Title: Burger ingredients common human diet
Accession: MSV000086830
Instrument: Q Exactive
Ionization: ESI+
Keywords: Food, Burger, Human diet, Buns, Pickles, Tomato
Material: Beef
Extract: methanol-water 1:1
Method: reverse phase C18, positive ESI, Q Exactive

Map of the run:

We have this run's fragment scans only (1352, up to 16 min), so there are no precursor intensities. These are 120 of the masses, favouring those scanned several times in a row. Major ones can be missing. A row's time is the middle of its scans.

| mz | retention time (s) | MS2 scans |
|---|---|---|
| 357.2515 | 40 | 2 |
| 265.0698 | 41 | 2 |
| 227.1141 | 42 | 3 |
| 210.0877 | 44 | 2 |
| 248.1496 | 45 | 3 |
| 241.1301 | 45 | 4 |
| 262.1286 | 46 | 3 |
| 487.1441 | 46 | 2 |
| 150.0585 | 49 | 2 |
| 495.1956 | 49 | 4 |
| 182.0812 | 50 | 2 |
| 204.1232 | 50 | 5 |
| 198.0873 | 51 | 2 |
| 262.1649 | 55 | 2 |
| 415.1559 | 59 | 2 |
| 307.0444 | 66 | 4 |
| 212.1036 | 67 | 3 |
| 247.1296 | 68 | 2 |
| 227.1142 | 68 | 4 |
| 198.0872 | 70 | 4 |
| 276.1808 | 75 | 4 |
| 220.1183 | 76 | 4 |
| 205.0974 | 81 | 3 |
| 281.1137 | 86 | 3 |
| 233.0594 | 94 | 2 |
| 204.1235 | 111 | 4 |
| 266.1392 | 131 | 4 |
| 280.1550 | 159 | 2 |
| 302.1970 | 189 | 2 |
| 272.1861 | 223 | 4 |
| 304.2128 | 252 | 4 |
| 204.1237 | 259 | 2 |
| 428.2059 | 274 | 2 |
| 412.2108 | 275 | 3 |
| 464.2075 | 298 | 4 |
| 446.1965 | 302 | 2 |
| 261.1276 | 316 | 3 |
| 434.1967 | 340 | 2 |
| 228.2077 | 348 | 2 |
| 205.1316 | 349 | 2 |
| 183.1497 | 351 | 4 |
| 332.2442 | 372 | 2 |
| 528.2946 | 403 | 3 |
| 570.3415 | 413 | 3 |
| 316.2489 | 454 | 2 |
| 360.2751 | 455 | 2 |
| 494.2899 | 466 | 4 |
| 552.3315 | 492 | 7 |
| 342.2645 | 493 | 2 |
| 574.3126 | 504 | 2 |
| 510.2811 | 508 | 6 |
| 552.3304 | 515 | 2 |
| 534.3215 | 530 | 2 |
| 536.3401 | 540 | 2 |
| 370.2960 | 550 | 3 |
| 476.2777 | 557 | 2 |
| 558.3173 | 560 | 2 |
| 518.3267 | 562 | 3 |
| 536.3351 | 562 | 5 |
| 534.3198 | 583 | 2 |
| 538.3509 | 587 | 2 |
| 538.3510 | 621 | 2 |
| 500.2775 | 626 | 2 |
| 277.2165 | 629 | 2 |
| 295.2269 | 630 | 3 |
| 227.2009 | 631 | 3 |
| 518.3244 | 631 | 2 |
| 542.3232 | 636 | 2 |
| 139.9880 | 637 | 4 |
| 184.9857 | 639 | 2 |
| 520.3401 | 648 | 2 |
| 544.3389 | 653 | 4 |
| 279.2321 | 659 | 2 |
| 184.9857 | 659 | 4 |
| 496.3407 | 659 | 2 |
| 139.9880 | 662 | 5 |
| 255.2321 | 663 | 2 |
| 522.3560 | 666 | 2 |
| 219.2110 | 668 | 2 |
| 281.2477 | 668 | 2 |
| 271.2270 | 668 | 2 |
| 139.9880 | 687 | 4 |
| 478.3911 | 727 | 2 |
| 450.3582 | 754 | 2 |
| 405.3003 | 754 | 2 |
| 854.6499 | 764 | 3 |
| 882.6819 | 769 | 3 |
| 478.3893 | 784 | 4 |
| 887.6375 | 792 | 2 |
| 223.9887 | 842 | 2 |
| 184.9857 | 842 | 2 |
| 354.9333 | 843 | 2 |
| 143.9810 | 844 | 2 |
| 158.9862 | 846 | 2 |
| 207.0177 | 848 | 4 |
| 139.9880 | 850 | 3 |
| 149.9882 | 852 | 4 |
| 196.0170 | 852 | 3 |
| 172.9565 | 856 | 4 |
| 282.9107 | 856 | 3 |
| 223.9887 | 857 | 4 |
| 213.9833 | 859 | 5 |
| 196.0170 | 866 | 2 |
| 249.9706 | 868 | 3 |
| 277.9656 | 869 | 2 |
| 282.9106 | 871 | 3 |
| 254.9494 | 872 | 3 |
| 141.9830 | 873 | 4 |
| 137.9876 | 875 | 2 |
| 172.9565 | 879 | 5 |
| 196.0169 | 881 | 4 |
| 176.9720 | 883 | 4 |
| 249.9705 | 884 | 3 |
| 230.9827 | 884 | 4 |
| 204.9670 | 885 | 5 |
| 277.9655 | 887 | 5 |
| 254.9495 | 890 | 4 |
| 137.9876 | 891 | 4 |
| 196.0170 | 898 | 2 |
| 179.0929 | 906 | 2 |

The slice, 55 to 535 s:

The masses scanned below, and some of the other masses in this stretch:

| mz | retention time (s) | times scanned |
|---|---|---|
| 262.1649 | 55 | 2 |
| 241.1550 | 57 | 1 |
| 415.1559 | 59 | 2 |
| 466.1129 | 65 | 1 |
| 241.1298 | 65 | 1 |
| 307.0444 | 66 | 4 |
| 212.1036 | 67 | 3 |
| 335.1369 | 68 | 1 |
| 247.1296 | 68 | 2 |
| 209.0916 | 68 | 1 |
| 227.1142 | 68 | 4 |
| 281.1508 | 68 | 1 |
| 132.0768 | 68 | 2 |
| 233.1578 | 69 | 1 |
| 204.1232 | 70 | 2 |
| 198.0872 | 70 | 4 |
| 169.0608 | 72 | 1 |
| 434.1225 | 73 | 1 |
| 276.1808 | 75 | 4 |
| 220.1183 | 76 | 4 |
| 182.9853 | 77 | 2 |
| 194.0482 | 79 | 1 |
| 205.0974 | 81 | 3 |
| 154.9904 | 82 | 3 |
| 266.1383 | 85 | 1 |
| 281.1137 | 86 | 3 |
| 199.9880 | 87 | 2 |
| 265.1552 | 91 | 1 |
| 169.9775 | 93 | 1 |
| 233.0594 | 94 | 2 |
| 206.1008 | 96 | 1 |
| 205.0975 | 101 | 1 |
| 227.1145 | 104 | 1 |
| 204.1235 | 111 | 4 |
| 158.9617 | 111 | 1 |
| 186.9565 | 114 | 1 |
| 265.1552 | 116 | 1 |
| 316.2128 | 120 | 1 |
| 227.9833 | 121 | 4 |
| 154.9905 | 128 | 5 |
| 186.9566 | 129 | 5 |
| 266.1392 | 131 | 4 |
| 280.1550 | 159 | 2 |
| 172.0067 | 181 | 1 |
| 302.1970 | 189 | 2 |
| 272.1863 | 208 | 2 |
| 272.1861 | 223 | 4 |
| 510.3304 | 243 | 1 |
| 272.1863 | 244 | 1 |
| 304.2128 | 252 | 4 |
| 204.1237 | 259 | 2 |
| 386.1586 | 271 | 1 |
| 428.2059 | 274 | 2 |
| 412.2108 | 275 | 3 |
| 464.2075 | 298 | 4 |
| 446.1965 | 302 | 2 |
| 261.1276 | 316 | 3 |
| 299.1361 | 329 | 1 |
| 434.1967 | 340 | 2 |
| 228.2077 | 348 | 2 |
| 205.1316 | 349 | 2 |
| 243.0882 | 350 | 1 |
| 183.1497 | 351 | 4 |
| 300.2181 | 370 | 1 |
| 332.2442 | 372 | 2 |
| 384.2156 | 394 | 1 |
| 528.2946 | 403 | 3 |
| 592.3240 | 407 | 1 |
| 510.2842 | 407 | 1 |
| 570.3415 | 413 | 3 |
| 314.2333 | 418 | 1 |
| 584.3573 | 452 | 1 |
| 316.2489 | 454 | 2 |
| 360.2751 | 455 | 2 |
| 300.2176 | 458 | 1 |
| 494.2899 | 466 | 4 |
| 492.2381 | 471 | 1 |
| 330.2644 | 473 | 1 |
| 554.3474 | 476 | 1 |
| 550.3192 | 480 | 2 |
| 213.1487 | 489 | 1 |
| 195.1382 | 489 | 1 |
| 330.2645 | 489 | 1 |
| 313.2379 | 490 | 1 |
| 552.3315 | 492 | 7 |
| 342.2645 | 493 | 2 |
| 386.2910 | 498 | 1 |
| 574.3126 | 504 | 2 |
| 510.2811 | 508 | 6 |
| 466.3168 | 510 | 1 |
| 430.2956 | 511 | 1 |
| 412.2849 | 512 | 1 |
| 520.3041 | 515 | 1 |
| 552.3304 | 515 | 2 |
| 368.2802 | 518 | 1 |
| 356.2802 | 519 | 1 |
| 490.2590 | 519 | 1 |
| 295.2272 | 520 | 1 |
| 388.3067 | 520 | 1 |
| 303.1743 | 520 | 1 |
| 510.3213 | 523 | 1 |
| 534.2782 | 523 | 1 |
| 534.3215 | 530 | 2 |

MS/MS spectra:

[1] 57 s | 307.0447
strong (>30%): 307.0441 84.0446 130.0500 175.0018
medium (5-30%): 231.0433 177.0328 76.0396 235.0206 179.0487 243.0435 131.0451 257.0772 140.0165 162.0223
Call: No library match. No formula scored well. Neutral losses: C5H8O4 to 175.0018. Fragments with one fitting formula: 130.0500 C5H8NO3+, 84.0446 C4H6NO+, 76.0396 C2H6NO2+. Possible markers: 84.0446 (glutamate or glutamine fragment).

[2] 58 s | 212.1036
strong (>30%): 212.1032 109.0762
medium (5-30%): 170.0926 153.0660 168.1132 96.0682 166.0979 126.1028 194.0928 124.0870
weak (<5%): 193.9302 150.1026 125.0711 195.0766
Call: [M+H]+ of C9H13N3O3; probably N-Acetyl-3-methylhistidine, CC(=O)NC(Cc1cncn1C)C(=O)O or a near isomer. (p = 0.71). Likely class: Carboxylic acids and derivatives.
Peaks: 109.0762 = C6H9N2+; 124.0870 = C6H10N3+; 126.1028 = C6H12N3+; 153.0660 = C7H9N2O2+; 166.0979 = C8H12N3O+; 168.1132 = C8H14N3O+; 170.0926 = C7H12N3O2+; 194.0928 = C9H12N3O2+; 212.1032 = precursor
Chance of each structure for C9H13N3O3 [M+H]+: N-Acetyl-3-methylhistidine, CC(=O)NC(Cc1cncn1C)C(=O)O 49%; N-Acetyl-1-methyl-histidine, CC(=O)NC(Cc1cn(C)cn1)C(=O)O 7%; none of these 44%

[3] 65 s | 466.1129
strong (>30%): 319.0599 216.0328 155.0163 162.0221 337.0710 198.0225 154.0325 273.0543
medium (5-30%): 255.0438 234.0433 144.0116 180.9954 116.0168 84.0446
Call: C16H24N3O11S+; most likely C16H23N3O11S as [M+H]+. No structure assigned. (p = 0.86). Likely class: Carboxylic acids and derivatives.
Peaks: 84.0446 = C4H6NO+; 116.0168 = C4H6NOS+; 144.0116 = C5H6NO2S+; 154.0325 = C7H8NOS+; 155.0163 = C7H7O2S+; 162.0221 = C5H8NO3S+; 180.9954 = C8H5O3S+; 198.0225 = C8H8NO3S+; 216.0328 = C8H10NO4S+; 234.0433 = C8H12NO5S+; 255.0438 = C10H11N2O4S+; 273.0543 = C10H13N2O5S+; 319.0599 = C11H15N2O7S+; 337.0710 = C11H17N2O8S+

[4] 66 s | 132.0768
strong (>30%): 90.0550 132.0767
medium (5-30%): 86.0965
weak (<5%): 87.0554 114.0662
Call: Likely Creatine, CN(CC(=O)O)C(=N)N (C4H9N3O2, [M+H]+). (p = 0.89). Likely class: Carboxylic acids and derivatives.
Peaks: 90.0550 = C3H8NO2+; 132.0767 = precursor
Chance of each structure for C4H9N3O2 [M+H]+: Creatine, CN(CC(=O)O)C(=N)N 89%; none of these 11%

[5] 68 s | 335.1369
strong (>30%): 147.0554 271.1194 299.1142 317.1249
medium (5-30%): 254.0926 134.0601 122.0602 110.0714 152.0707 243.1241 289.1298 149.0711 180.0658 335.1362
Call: C15H19N4O5+; most likely C15H18N4O5 as [M+H]+. No structure assigned. (p = 0.74). Likely class: Carboxylic acids and derivatives.
Peaks: 110.0714 = C5H8N3+; 122.0602 = C7H8NO+; 134.0601 = C8H8NO+; 147.0554 = C8H7N2O+; 149.0711 = C8H9N2O+; 152.0707 = C8H10NO2+; 180.0658 = C9H10NO3+; 243.1241 = C13H15N4O+; 254.0926 = C14H12N3O2+; 271.1194 = C14H15N4O2+; 289.1298 = C14H17N4O3+; 299.1142 = C15H15N4O3+; 317.1249 = C15H17N4O4+; 335.1362 = precursor
Chance of each structure for C15H18N4O5 [M+H]+: O=Cc1ccc(CO)n1CCC(=O)NC(Cc1cnc[nH]1)C(=O)O (in silico) 12%; Cc1ncc(CC(=O)NC(Cc2cnc[nH]2)C(=O)O)c(CO)c1O (in silico) 5%; none of these 83%

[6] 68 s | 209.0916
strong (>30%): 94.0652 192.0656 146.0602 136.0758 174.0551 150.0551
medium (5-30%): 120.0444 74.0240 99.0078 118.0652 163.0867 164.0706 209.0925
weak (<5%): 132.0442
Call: Level 2: Kynurenine | C10H12N2O3 | [M+H]+ | c1ccc(N)c(C(=O)CC(N)C(=O)O)c1. Compound class: Organic oxygen compounds > Organooxygen compounds.
Peaks: 74.0240 = C2H4NO2+; 94.0652 = C6H8N+ (piece *c1ccccc1N); 99.0078 = C4H3O3+; 118.0652 = C8H8N+; 120.0444 = C7H6NO+ (piece *C(=O)c1ccccc1N); 132.0442 = C8H6NO+; 136.0758 = C8H10NO+ (piece *CC(=O)c1ccccc1N); 146.0602 = C9H8NO+; 150.0551 = C8H8NO2+; 163.0867 = C9H11N2O+; 164.0706 = C9H10NO2+; 174.0551 = C10H8NO2+; 192.0656 = C10H10NO3+; 209.0925 = precursor

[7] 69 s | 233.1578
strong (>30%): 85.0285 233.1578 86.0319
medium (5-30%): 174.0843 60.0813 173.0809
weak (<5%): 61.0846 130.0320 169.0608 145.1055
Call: Ion formula C11H22NO4+; adduct and structure open. (p = 0.98) Likely class: Fatty Acyls. What was isolated is the M+1 isotope of that ion.

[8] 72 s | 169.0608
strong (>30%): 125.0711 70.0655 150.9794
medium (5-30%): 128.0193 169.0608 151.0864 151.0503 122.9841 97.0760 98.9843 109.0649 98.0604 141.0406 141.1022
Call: C7H9N2O3+; most likely C7H8N2O3 as [M+H]+. No structure assigned. (p = 0.94).
Peaks: 70.0655 = C4H8N+; 97.0760 = C5H9N2+; 98.0604 = C5H8NO+; 125.0711 = C6H9N2O+; 151.0503 = C7H7N2O2+; 169.0608 = precursor

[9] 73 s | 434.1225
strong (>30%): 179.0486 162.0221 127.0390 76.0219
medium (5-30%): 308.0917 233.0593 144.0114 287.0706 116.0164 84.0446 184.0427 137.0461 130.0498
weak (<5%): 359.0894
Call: C16H24N3O9S+; most likely C16H23N3O9S as [M+H]+. No structure assigned. (p = 0.87). Likely class: Carboxylic acids and derivatives.
Peaks: 76.0219 = C2H6NS+; 84.0446 = C4H6NO+; 116.0164 = C4H6NOS+; 127.0390 = C6H7O3+; 130.0498 = C5H8NO3+; 144.0114 = C5H6NO2S+; 162.0221 = C5H8NO3S+; 184.0427 = C8H10NO2S+; 287.0706 = C11H15N2O5S+; 308.0917 = C10H18N3O6S+

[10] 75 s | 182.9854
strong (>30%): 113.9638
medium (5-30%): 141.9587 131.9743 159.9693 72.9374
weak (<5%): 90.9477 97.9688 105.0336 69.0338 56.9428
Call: Likely inorganic or metal-containing ion. (p = 0.80)

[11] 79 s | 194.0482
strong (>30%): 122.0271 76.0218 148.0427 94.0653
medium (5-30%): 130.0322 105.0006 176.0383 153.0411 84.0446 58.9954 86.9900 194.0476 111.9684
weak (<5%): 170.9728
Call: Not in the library, but it fragments like N-acetyl-l-cysteine (CC(=O)NC(CS)C(=O)O) offset by +30.0106 = +CH2O. (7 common, 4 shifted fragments) So [M+H]+ of C6H11NO4S. The formula is firmer than the structure.
Peaks: 58.9954 = C2H3S+; 76.0218 = C2H6NS+; 84.0446 = C4H6NO+; 86.9900 = C3H3OS+; 105.0006 = C3H5O2S+; 122.0271 = C3H8NO2S+; 130.0322 = C5H8NOS+; 148.0427 = C5H10NO2S+; 176.0383 = C6H10NO3S+; 194.0476 = precursor

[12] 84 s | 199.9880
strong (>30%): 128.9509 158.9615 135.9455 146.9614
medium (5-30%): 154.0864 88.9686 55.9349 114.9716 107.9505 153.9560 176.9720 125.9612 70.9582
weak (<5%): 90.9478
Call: Likely inorganic or metal-containing ion. (p = 0.80)

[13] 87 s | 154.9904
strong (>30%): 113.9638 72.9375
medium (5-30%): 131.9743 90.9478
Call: Likely inorganic or metal-containing ion. (p = 0.80)

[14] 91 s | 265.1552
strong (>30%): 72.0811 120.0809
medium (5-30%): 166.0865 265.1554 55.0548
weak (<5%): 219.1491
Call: [M+H]+ of C14H20N2O3; probably Valylphenylalanine, CC(C)C(N)C(=O)NC(Cc1ccccc1)C(=O)O or a near isomer. (p = 0.77). Likely class: Carboxylic acids and derivatives.
Peaks: 55.0548 = C4H7+; 72.0811 = C4H10N+; 120.0809 = C8H10N+; 166.0865 = C9H12NO2+; 265.1554 = precursor

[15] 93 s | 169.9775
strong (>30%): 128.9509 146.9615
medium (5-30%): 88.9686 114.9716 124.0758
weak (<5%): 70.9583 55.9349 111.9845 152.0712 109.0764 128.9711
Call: Likely inorganic or metal-containing ion. (p = 0.80)

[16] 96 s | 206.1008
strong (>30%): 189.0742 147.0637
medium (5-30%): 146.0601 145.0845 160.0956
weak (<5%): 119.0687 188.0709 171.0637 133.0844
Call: Reads as magnesium adduct ion (MgC8H17NO2Na+). (p = 0.74)

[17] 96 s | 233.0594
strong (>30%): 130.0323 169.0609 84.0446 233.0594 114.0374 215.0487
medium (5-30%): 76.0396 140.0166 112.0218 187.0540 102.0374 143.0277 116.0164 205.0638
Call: Ion formula C8H13N2O4S+; adduct and structure open. (p = 0.93). Likely class: Carboxylic acids and derivatives.
Peaks: 76.0396 = C2H6NO2+; 84.0446 = C4H6NO+; 102.0374 = C4H8NS+; 112.0218 = C5H6NS+; 114.0374 = C5H8NS+; 116.0164 = C4H6NOS+; 130.0323 = C5H8NOS+; 140.0166 = C6H6NOS+; 143.0277 = C5H7N2OS+; 169.0609 = C7H9N2O3+; 187.0540 = C7H11N2O2S+; 205.0638 = C7H13N2O3S+; 215.0487 = C8H11N2O3S+; 233.0594 = precursor

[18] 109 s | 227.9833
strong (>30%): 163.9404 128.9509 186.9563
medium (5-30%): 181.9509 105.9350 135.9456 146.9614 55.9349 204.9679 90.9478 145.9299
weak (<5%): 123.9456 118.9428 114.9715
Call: Likely inorganic or metal-containing ion. (p = 0.80)

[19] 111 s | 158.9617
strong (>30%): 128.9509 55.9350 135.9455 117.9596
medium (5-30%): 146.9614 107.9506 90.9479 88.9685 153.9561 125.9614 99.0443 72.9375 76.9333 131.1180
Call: Likely salt cluster ion. (p = 0.80)

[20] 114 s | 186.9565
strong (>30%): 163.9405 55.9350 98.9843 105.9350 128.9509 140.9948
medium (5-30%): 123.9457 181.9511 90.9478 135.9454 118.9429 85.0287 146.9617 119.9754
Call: Likely inorganic or metal-containing ion. (p = 0.80)

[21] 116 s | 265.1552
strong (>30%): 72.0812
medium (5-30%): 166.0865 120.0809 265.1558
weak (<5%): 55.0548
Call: [M+H]+ of C14H20N2O3; probably Valylphenylalanine, CC(C)C(N)C(=O)NC(Cc1ccccc1)C(=O)O or a near isomer. (p = 0.77). Likely class: Carboxylic acids and derivatives.
Peaks: 55.0548 = C4H7+; 72.0812 = C4H10N+; 120.0809 = C8H10N+; 166.0865 = C9H12NO2+; 265.1558 = precursor

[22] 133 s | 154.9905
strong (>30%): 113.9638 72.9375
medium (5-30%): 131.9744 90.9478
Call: Likely inorganic or metal-containing ion. (p = 0.80)

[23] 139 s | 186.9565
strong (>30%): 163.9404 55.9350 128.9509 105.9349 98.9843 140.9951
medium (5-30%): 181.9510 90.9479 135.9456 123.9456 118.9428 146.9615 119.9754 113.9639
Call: Likely inorganic or metal-containing ion. (p = 0.80)

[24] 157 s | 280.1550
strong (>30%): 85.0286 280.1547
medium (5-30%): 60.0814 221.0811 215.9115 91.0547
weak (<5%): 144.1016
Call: Level 2: Phenylacetyl-carnitine | C15H22NO4 | [M]+ | C[N+](C)(C)CC(CC(=O)O)OC(=O)Cc1ccccc1.
Peaks: 60.0814 = C3H10N+ protonated trimethylamine; 85.0286 = C4H5O2+ acylcarnitine marker; 91.0547 = C7H7+ benzyl/tropylium; 144.1016 = C7H14NO2+; 221.0811 = C12H13O4+ (piece *CC(CC(=O)O)OC(=O)Cc1ccccc1); 280.1547 = precursor

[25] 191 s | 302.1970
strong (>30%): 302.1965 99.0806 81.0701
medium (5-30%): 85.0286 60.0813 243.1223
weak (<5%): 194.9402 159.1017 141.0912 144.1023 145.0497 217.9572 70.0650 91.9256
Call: C15H28NO5+; most likely C15H27NO5 as [M+H]+. No structure assigned. (p = 0.94).
Peaks: 60.0813 = C3H10N+; 81.0701 = C6H9+; 85.0286 = C4H5O2+; 99.0806 = C6H11O+; 141.0912 = C8H13O2+; 144.1023 = C7H14NO2+; 145.0497 = C6H9O4+; 159.1017 = C8H15O3+; 243.1223 = C12H19O5+; 302.1965 = precursor
Chance of each structure for C15H27NO5 [M+H]+: CC1CCCC(CC(=O)OC(CC(=O)[O-])C[N+](C)(C)C)O1 (in silico) 12%; CCC1CCC(CC(=O)OC(CC(=O)[O-])C[N+](C)(C)C)O1 (in silico) 3%; none of these 85%

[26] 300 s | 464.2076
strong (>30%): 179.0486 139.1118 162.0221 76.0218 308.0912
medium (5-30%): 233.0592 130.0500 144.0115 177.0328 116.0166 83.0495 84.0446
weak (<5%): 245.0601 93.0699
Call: C19H34N3O8S+; most likely C19H33N3O8S as [M+H]+. No structure assigned. (p = 0.99). Likely class: Carboxylic acids and derivatives.
Peaks: 76.0218 = C2H6NS+; 83.0495 = C5H7O+; 84.0446 = C4H6NO+; 116.0166 = C4H6NOS+; 130.0500 = C5H8NO3+; 139.1118 = C9H15O+; 144.0115 = C5H6NO2S+; 162.0221 = C5H8NO3S+; 308.0912 = C10H18N3O6S+
Chance of each structure for C19H33N3O8S [M+H]+: GSHNA, CCCCCC1OC(O)CC1SCC(NC(=O)CCC(N)C(=O)O)C(=O)NCC(=O)O 43%; 4-hydroxynonenal glutathione, CCCCCC(O)C(CC=O)SCC(NC(=O)CCC(N)C(=O)O)C(=O)NCC(=O)O 22%; CCCCCC(O)CC=C(O)NC(CCC(=O)NC(CS)C(=O)NCC(=O)O)C(=O)O 3%; none of these 32%

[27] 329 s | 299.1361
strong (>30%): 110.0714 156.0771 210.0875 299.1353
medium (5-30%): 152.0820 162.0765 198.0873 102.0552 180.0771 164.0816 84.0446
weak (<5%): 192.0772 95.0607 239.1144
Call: C12H19N4O5+; most likely C12H18N4O5 as [M+H]+. No structure assigned. (p = 1.00). Likely class: Peptidomimetics.
Peaks: 84.0446 = C4H6NO+; 102.0552 = C4H8NO2+; 110.0714 = C5H8N3+; 152.0820 = C7H10N3O+; 156.0771 = C6H10N3O2+; 162.0765 = C6H12NO4+; 164.0816 = C8H10N3O+; 180.0771 = C8H10N3O2+; 198.0873 = C8H12N3O3+; 210.0875 = C9H12N3O3+; 299.1353 = precursor
Chance of each structure for C12H18N4O5 [M+H]+: O=C(O)CCNCCC(=O)NC(Cc1cnc[nH]1)C(=O)O (in silico) 20%; none of these 80%

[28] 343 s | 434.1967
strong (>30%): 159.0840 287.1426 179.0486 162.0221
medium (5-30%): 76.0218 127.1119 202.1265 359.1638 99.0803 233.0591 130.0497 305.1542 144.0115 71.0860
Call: C18H32N3O7S+; most likely C18H31N3O7S as [M+H]+. No structure assigned. (p = 0.99). Likely class: Carboxylic acids and derivatives.
Peaks: 71.0860 = C5H11+; 76.0218 = C2H6NS+; 99.0803 = C6H11O+; 127.1119 = C8H15O+; 130.0497 = C5H8NO3+; 144.0115 = C5H6NO2S+; 159.0840 = C8H15OS+; 162.0221 = C5H8NO3S+; 202.1265 = C10H20NOS+; 287.1426 = C13H23N2O3S+; 305.1542 = C13H25N2O4S+; 359.1638 = C16H27N2O5S+
Chance of each structure for C18H31N3O7S [M+H]+: CCCCCC(=O)CCSCC(NC(=O)CCC(N)C(=O)O)C(=O)NCC(=O)O (in silico) 21%; none of these 79%

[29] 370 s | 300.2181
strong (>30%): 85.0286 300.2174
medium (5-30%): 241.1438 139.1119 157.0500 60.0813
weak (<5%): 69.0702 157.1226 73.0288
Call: CAR 9:1, C16H29NO4, [M+H]+; acylcarnitine by its class-specific fragments.
Peaks: 60.0813 = C3H10N+; 85.0286 = C4H5O2+; 139.1119 = C9H15O+; 157.0500 = C7H9O4+; 241.1438 = C13H21O4+; 300.2174 = precursor

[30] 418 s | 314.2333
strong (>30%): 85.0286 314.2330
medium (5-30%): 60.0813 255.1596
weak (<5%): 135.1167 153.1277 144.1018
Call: Lipid CAR 10:1 (C17H32NO4, [M]+), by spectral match. (acylcarnitine).
Peaks: 60.0813 = C3H10N+; 85.0286 = C4H5O2+; 135.1167 = C10H15+; 153.1277 = C10H17O+; 255.1596 = C14H23O4+; 314.2330 = precursor

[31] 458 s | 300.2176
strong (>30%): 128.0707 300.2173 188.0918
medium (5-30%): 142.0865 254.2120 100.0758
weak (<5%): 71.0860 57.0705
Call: C16H30NO4+; most likely C16H29NO4 as [M+H]+. No structure assigned. (p = 0.99). Likely class: Carboxylic acids and derivatives.
Peaks: 100.0758 = C5H10NO+; 128.0707 = C6H10NO2+; 142.0865 = C7H12NO2+; 188.0918 = C8H14NO4+; 254.2120 = C15H28NO2+; 300.2173 = precursor
Chance of each structure for C16H29NO4 [M+H]+: 4-(2-ethylhexoxy)-4-oxo-2-pyrrolidin-1-ylbutanoic acid, CCCCC(CC)COC(=O)CC(C(=O)O)N1CCCC1 22%; CCCCC(CC)COC(=O)CCN1CCCC1C(=O)O (in silico) 8%; none of these 70%

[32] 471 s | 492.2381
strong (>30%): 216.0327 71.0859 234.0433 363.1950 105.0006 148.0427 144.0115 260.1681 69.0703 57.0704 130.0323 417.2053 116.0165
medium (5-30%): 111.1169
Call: C21H38N3O8S+; most likely C21H37N3O8S as [M+H]+. No structure assigned. (p = 0.99). Likely class: Carboxylic acids and derivatives.
Peaks: 57.0704 = C4H9+; 69.0703 = C5H9+; 71.0859 = C5H11+; 105.0006 = C3H5O2S+; 111.1169 = C8H15+; 116.0165 = C4H6NOS+; 130.0323 = C5H8NOS+; 144.0115 = C5H6NO2S+; 148.0427 = C5H10NO2S+; 216.0327 = C8H10NO4S+; 234.0433 = C8H12NO5S+; 260.1681 = C13H26NO2S+; 363.1950 = C16H31N2O5S+; 417.2053 = C19H33N2O6S+
Chance of each structure for C21H37N3O8S [M+H]+: CCCCC(CC)COC(=O)CCSCC(NC(=O)CCC(N)C(=O)O)C(=O)NCC(=O)O (in silico) 13%; CCCCCCCCOC(=O)CCSCC(NC(=O)CCC(N)C(=O)O)C(=O)NCC(=O)O (in silico) 4%; none of these 83%

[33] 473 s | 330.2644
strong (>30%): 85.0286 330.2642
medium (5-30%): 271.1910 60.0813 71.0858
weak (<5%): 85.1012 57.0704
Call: Level 3: CAR 11:0 | C18H35NO4 | [M+H]+.
Peaks: 60.0813 = C3H10N+; 71.0858 = C5H11+; 85.0286 = C4H5O2+; 271.1910 = C15H27O4+; 330.2642 = precursor

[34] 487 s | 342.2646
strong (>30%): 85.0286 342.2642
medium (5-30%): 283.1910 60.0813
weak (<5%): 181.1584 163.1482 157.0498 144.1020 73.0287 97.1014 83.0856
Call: CAR 12:1, C19H35NO4, [M+H]+; acylcarnitine by its class-specific fragments.
Peaks: 60.0813 = C3H10N+; 85.0286 = C4H5O2+; 163.1482 = C12H19+; 181.1584 = C12H21O+; 283.1910 = C16H27O4+; 342.2642 = precursor

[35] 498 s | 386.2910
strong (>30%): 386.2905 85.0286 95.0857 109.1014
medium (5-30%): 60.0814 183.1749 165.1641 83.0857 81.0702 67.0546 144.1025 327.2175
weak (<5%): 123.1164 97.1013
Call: [M+H]+ of CAR 14:1;O, C21H39NO5 (rule-based lipid annotation). Only the carbons, unsaturation and extra oxygens of the chain are known.
Peaks: 60.0814 = C3H10N+; 67.0546 = C5H7+; 81.0702 = C6H9+; 83.0857 = C6H11+; 85.0286 = C4H5O2+; 95.0857 = C7H11+; 97.1013 = C7H13+; 109.1014 = C8H13+; 123.1164 = C9H15+; 144.1025 = C7H14NO2+; 165.1641 = C12H21+; 183.1749 = C12H23O+; 327.2175 = C18H31O5+; 386.2905 = precursor

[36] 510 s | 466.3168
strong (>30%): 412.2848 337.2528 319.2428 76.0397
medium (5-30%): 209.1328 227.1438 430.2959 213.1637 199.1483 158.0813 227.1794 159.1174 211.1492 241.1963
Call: [M+H]+ of glycocholic acid (C26H43NO6); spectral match. C1C(O)C2C(CC(O)C3(C)C(C(C)CCC(=O)NCC(=O)O)CCC23)C2(C)CCC(O)CC12. (Lipids and lipid-like molecules > Steroids and steroid derivatives).
Peaks: 76.0397 = C2H6NO2+; 158.0813 = C7H12NO3+ (piece *C(C)CCC(=O)NCC(=O)O); 159.1174 = C12H15+; 199.1483 = C15H19+; 209.1328 = C16H17+; 211.1492 = C16H19+; 213.1637 = C16H21+; 227.1438 = C16H19O+; 227.1794 = C17H23+; 241.1963 = C18H25+; 319.2428 = C24H31+; 337.2528 = C24H33O+; 412.2848 = C26H38NO3+; 430.2959 = C26H40NO4+

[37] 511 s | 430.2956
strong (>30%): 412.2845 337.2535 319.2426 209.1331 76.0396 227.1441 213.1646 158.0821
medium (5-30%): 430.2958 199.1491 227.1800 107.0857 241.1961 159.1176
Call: Comes out with scan 36, and the two masses fit one molecule, C26H43NO6, as [M+H]+ there and [M+H-2H2O]+ here. So this ion is probably C26H40NO4+.
Peaks: 76.0396 = C2H6NO2+; 107.0857 = C8H11+; 158.0821 = C7H12NO3+; 159.1176 = C12H15+; 199.1491 = C15H19+; 209.1331 = C16H17+; 213.1646 = C16H21+; 227.1441 = C16H19O+; 227.1800 = C17H23+; 241.1961 = C18H25+; 319.2426 = C24H31+; 337.2535 = C24H33O+; 412.2845 = C26H38NO3+; 430.2958 = precursor

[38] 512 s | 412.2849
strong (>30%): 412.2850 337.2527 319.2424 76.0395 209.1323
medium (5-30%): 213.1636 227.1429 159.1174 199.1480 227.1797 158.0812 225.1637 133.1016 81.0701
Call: Ion formula C26H38NO3+; adduct and structure open. (p = 0.99). Likely class: Steroids and steroid derivatives. Possibly formed in the source.
Peaks: 76.0395 = C2H6NO2+; 81.0701 = C6H9+; 133.1016 = C10H13+; 158.0812 = C7H12NO3+; 159.1174 = C12H15+; 199.1480 = C15H19+; 209.1323 = C16H17+; 213.1636 = C16H21+; 225.1637 = C17H21+; 227.1429 = C16H19O+; 227.1797 = C17H23+; 319.2424 = C24H31+; 337.2527 = C24H33O+; 412.2850 = precursor

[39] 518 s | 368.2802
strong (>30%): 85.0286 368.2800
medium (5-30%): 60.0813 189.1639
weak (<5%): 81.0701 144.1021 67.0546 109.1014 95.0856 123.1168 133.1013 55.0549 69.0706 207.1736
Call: Ion formula C21H38NO4+; adduct and structure open. (p = 1.00). Likely class: Fatty Acyls.
Peaks: 60.0813 = C3H10N+; 81.0701 = C6H9+; 85.0286 = C4H5O2+; 189.1639 = C14H21+; 368.2800 = precursor

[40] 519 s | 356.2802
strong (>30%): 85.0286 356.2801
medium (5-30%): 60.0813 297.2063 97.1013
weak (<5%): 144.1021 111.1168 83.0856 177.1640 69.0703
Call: acylcarnitine; CAR 13:1; C20H37NO4; [M+H]+.
Peaks: 60.0813 = C3H10N+; 85.0286 = C4H5O2+; 97.1013 = C7H13+; 144.1021 = C7H14NO2+; 297.2063 = C17H29O4+; 356.2801 = precursor

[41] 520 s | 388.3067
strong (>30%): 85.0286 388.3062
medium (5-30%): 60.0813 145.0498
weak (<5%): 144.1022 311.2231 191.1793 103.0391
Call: [M+H]+ of CAR 14:0;O, C21H41NO5 (rule-based lipid annotation).
Peaks: 60.0813 = C3H10N+; 85.0286 = C4H5O2+; 144.1022 = C7H14NO2+; 145.0498 = C6H9O4+; 388.3062 = precursor

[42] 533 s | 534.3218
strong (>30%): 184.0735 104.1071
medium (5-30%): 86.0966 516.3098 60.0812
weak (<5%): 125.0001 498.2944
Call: Ion formula C26H49NO8P+; adduct and structure open. (p = 1.00). Likely class: Glycerophospholipids.
Peaks: 60.0812 = C3H10N+; 86.0966 = C5H12N+; 104.1071 = C5H14NO+; 125.0001 = C2H6O4P+; 184.0735 = C5H15NO4P+; 516.3098 = C26H47NO7P+

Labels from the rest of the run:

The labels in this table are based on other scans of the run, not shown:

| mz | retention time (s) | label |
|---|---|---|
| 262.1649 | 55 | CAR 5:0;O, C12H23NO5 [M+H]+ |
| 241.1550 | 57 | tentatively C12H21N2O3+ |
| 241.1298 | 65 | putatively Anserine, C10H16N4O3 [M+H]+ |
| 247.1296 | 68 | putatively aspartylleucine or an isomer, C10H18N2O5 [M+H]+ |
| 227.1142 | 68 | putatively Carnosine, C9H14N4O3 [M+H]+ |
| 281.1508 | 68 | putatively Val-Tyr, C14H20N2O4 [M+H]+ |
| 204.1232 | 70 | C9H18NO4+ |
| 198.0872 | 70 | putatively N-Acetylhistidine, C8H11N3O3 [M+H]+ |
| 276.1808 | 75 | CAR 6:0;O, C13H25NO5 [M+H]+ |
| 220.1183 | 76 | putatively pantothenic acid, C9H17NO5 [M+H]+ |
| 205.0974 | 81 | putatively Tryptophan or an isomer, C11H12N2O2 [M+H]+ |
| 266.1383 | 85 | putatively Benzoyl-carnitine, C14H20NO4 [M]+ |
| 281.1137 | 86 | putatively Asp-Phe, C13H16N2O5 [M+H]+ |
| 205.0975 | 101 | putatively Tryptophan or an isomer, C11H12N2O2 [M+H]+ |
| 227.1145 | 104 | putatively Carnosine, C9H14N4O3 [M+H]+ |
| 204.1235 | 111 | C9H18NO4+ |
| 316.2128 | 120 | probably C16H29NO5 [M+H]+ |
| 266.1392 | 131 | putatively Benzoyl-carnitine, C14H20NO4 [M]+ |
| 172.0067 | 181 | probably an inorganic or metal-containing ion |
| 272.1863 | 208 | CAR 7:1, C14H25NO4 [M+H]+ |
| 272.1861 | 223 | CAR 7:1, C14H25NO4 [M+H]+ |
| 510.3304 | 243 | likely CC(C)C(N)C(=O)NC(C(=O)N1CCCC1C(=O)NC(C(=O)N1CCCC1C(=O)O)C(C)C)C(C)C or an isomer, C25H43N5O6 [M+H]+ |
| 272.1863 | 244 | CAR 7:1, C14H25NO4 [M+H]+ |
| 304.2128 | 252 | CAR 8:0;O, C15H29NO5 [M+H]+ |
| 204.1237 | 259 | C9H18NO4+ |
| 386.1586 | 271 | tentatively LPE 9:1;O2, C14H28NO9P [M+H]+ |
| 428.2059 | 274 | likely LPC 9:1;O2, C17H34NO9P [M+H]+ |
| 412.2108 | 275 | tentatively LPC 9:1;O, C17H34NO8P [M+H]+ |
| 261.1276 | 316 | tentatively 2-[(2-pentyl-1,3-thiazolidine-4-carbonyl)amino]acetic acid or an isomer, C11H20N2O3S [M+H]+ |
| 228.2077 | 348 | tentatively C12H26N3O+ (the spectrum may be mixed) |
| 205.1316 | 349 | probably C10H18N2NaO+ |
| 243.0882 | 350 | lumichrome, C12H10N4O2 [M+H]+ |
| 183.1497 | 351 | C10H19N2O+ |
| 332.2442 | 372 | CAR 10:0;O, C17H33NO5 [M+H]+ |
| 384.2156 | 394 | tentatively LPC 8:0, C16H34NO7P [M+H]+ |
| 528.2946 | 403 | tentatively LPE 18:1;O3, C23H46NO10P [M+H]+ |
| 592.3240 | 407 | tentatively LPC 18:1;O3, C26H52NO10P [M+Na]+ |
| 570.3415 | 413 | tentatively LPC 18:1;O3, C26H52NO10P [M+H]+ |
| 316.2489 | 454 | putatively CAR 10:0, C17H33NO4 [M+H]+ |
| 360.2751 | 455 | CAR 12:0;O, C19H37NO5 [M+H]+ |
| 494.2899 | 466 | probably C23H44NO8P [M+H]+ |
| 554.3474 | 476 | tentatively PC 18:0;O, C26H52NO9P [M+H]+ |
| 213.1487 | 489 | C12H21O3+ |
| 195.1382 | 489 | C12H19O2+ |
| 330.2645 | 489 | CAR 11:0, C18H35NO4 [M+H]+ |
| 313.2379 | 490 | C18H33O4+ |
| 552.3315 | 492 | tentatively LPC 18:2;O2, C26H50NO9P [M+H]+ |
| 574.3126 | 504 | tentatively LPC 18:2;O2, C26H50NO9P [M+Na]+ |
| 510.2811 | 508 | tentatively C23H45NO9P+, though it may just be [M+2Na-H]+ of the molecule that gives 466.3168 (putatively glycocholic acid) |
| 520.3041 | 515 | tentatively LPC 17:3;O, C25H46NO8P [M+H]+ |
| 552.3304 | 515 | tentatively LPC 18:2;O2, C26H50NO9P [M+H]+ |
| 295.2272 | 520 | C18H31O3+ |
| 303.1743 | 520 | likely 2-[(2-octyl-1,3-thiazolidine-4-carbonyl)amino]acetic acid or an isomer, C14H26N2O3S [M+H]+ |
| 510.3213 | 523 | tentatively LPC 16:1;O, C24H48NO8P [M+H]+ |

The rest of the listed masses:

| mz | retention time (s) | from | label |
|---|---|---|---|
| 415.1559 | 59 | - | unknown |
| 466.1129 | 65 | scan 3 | probably C16H23N3O11S [M+H]+ |
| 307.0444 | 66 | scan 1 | unknown |
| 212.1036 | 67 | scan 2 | likely N-Acetyl-3-methylhistidine or an isomer, C9H13N3O3 [M+H]+ |
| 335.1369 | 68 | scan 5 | probably C15H18N4O5 [M+H]+ |
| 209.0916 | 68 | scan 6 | putatively Kynurenine, C10H12N2O3 [M+H]+ |
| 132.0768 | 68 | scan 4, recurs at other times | likely Creatine, C4H9N3O2 [M+H]+ (perhaps background, or a peak's tail) |
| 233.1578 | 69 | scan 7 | perhaps an isotope peak of C11H22NO4+ |
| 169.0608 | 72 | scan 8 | probably C7H8N2O3 [M+H]+ |
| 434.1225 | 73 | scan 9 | probably C16H23N3O9S [M+H]+ |
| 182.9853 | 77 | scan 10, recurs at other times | probably an inorganic or metal-containing ion (perhaps background, or a peak's tail) |
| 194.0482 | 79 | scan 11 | probably C6H11NO4S [M+H]+ |
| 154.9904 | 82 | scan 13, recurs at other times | probably an inorganic or metal-containing ion (perhaps background, or a peak's tail) |
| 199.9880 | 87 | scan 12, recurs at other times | probably an inorganic or metal-containing ion (perhaps background, or a peak's tail) |
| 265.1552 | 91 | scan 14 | likely Valylphenylalanine or an isomer, C14H20N2O3 [M+H]+ |
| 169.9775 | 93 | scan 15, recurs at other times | probably an inorganic or metal-containing ion (perhaps background, or a peak's tail) |
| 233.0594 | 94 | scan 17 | C8H13N2O4S+ |
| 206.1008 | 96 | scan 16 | probably a magnesium adduct ion |
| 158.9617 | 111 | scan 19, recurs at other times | probably a salt cluster ion (perhaps background, or a peak's tail) |
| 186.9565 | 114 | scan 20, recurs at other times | probably an inorganic or metal-containing ion (perhaps background, or a peak's tail) |
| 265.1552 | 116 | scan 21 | likely Valylphenylalanine or an isomer, C14H20N2O3 [M+H]+ |
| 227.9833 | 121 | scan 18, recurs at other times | probably an inorganic or metal-containing ion (perhaps background, or a peak's tail) |
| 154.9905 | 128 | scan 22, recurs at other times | probably an inorganic or metal-containing ion (perhaps background, or a peak's tail) |
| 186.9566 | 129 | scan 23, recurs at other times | probably an inorganic or metal-containing ion (perhaps background, or a peak's tail) |
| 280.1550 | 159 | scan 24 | putatively Phenylacetyl-carnitine, C15H22NO4 [M]+ |
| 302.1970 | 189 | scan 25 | probably C15H27NO5 [M+H]+ |
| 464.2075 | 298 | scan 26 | probably C19H33N3O8S [M+H]+ |
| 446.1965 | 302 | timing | probably [M+H-H2O]+ of the molecule that gives 464.2075 (C19H33N3O8S) |
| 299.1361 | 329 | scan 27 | probably C12H18N4O5 [M+H]+ |
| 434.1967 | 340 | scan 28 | probably C18H31N3O7S [M+H]+ |
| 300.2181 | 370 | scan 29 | CAR 9:1, C16H29NO4 [M+H]+ |
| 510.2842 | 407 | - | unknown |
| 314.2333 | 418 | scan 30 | putatively CAR 10:1, C17H32NO4 [M]+ |
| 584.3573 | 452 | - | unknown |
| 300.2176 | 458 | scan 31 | probably C16H29NO4 [M+H]+ |
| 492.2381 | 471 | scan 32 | probably C21H37N3O8S [M+H]+ |
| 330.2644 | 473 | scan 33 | CAR 11:0, C18H35NO4 [M+H]+ |
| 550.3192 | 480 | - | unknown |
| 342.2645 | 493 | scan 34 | CAR 12:1, C19H35NO4 [M+H]+ |
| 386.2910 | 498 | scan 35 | CAR 14:1;O, C21H39NO5 [M+H]+ |
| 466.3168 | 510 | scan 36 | putatively glycocholic acid, C26H43NO6 [M+H]+ |
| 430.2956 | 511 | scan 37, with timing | probably [M+H-2H2O]+ of the molecule that gives 466.3168 (putatively glycocholic acid) |
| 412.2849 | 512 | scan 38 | C26H38NO3+ |
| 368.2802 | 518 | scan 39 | C21H38NO4+ |
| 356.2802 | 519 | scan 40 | CAR 13:1, C20H37NO4 [M+H]+ |
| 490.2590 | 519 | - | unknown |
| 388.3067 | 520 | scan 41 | CAR 14:0;O, C21H41NO5 [M+H]+ |
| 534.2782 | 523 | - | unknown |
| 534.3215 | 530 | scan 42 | C26H49NO8P+ |

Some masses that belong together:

- At 298 s, 2 masses probably come from one molecule, C19H33N3O8S: 464.2075 [M+H]+ and 446.1965 [M+H-H2O]+.
- At 510 s, 2 masses probably come from one molecule, putatively glycocholic acid (C26H43NO6): 466.3168 [M+H]+ and 430.2956 [M+H-2H2O]+.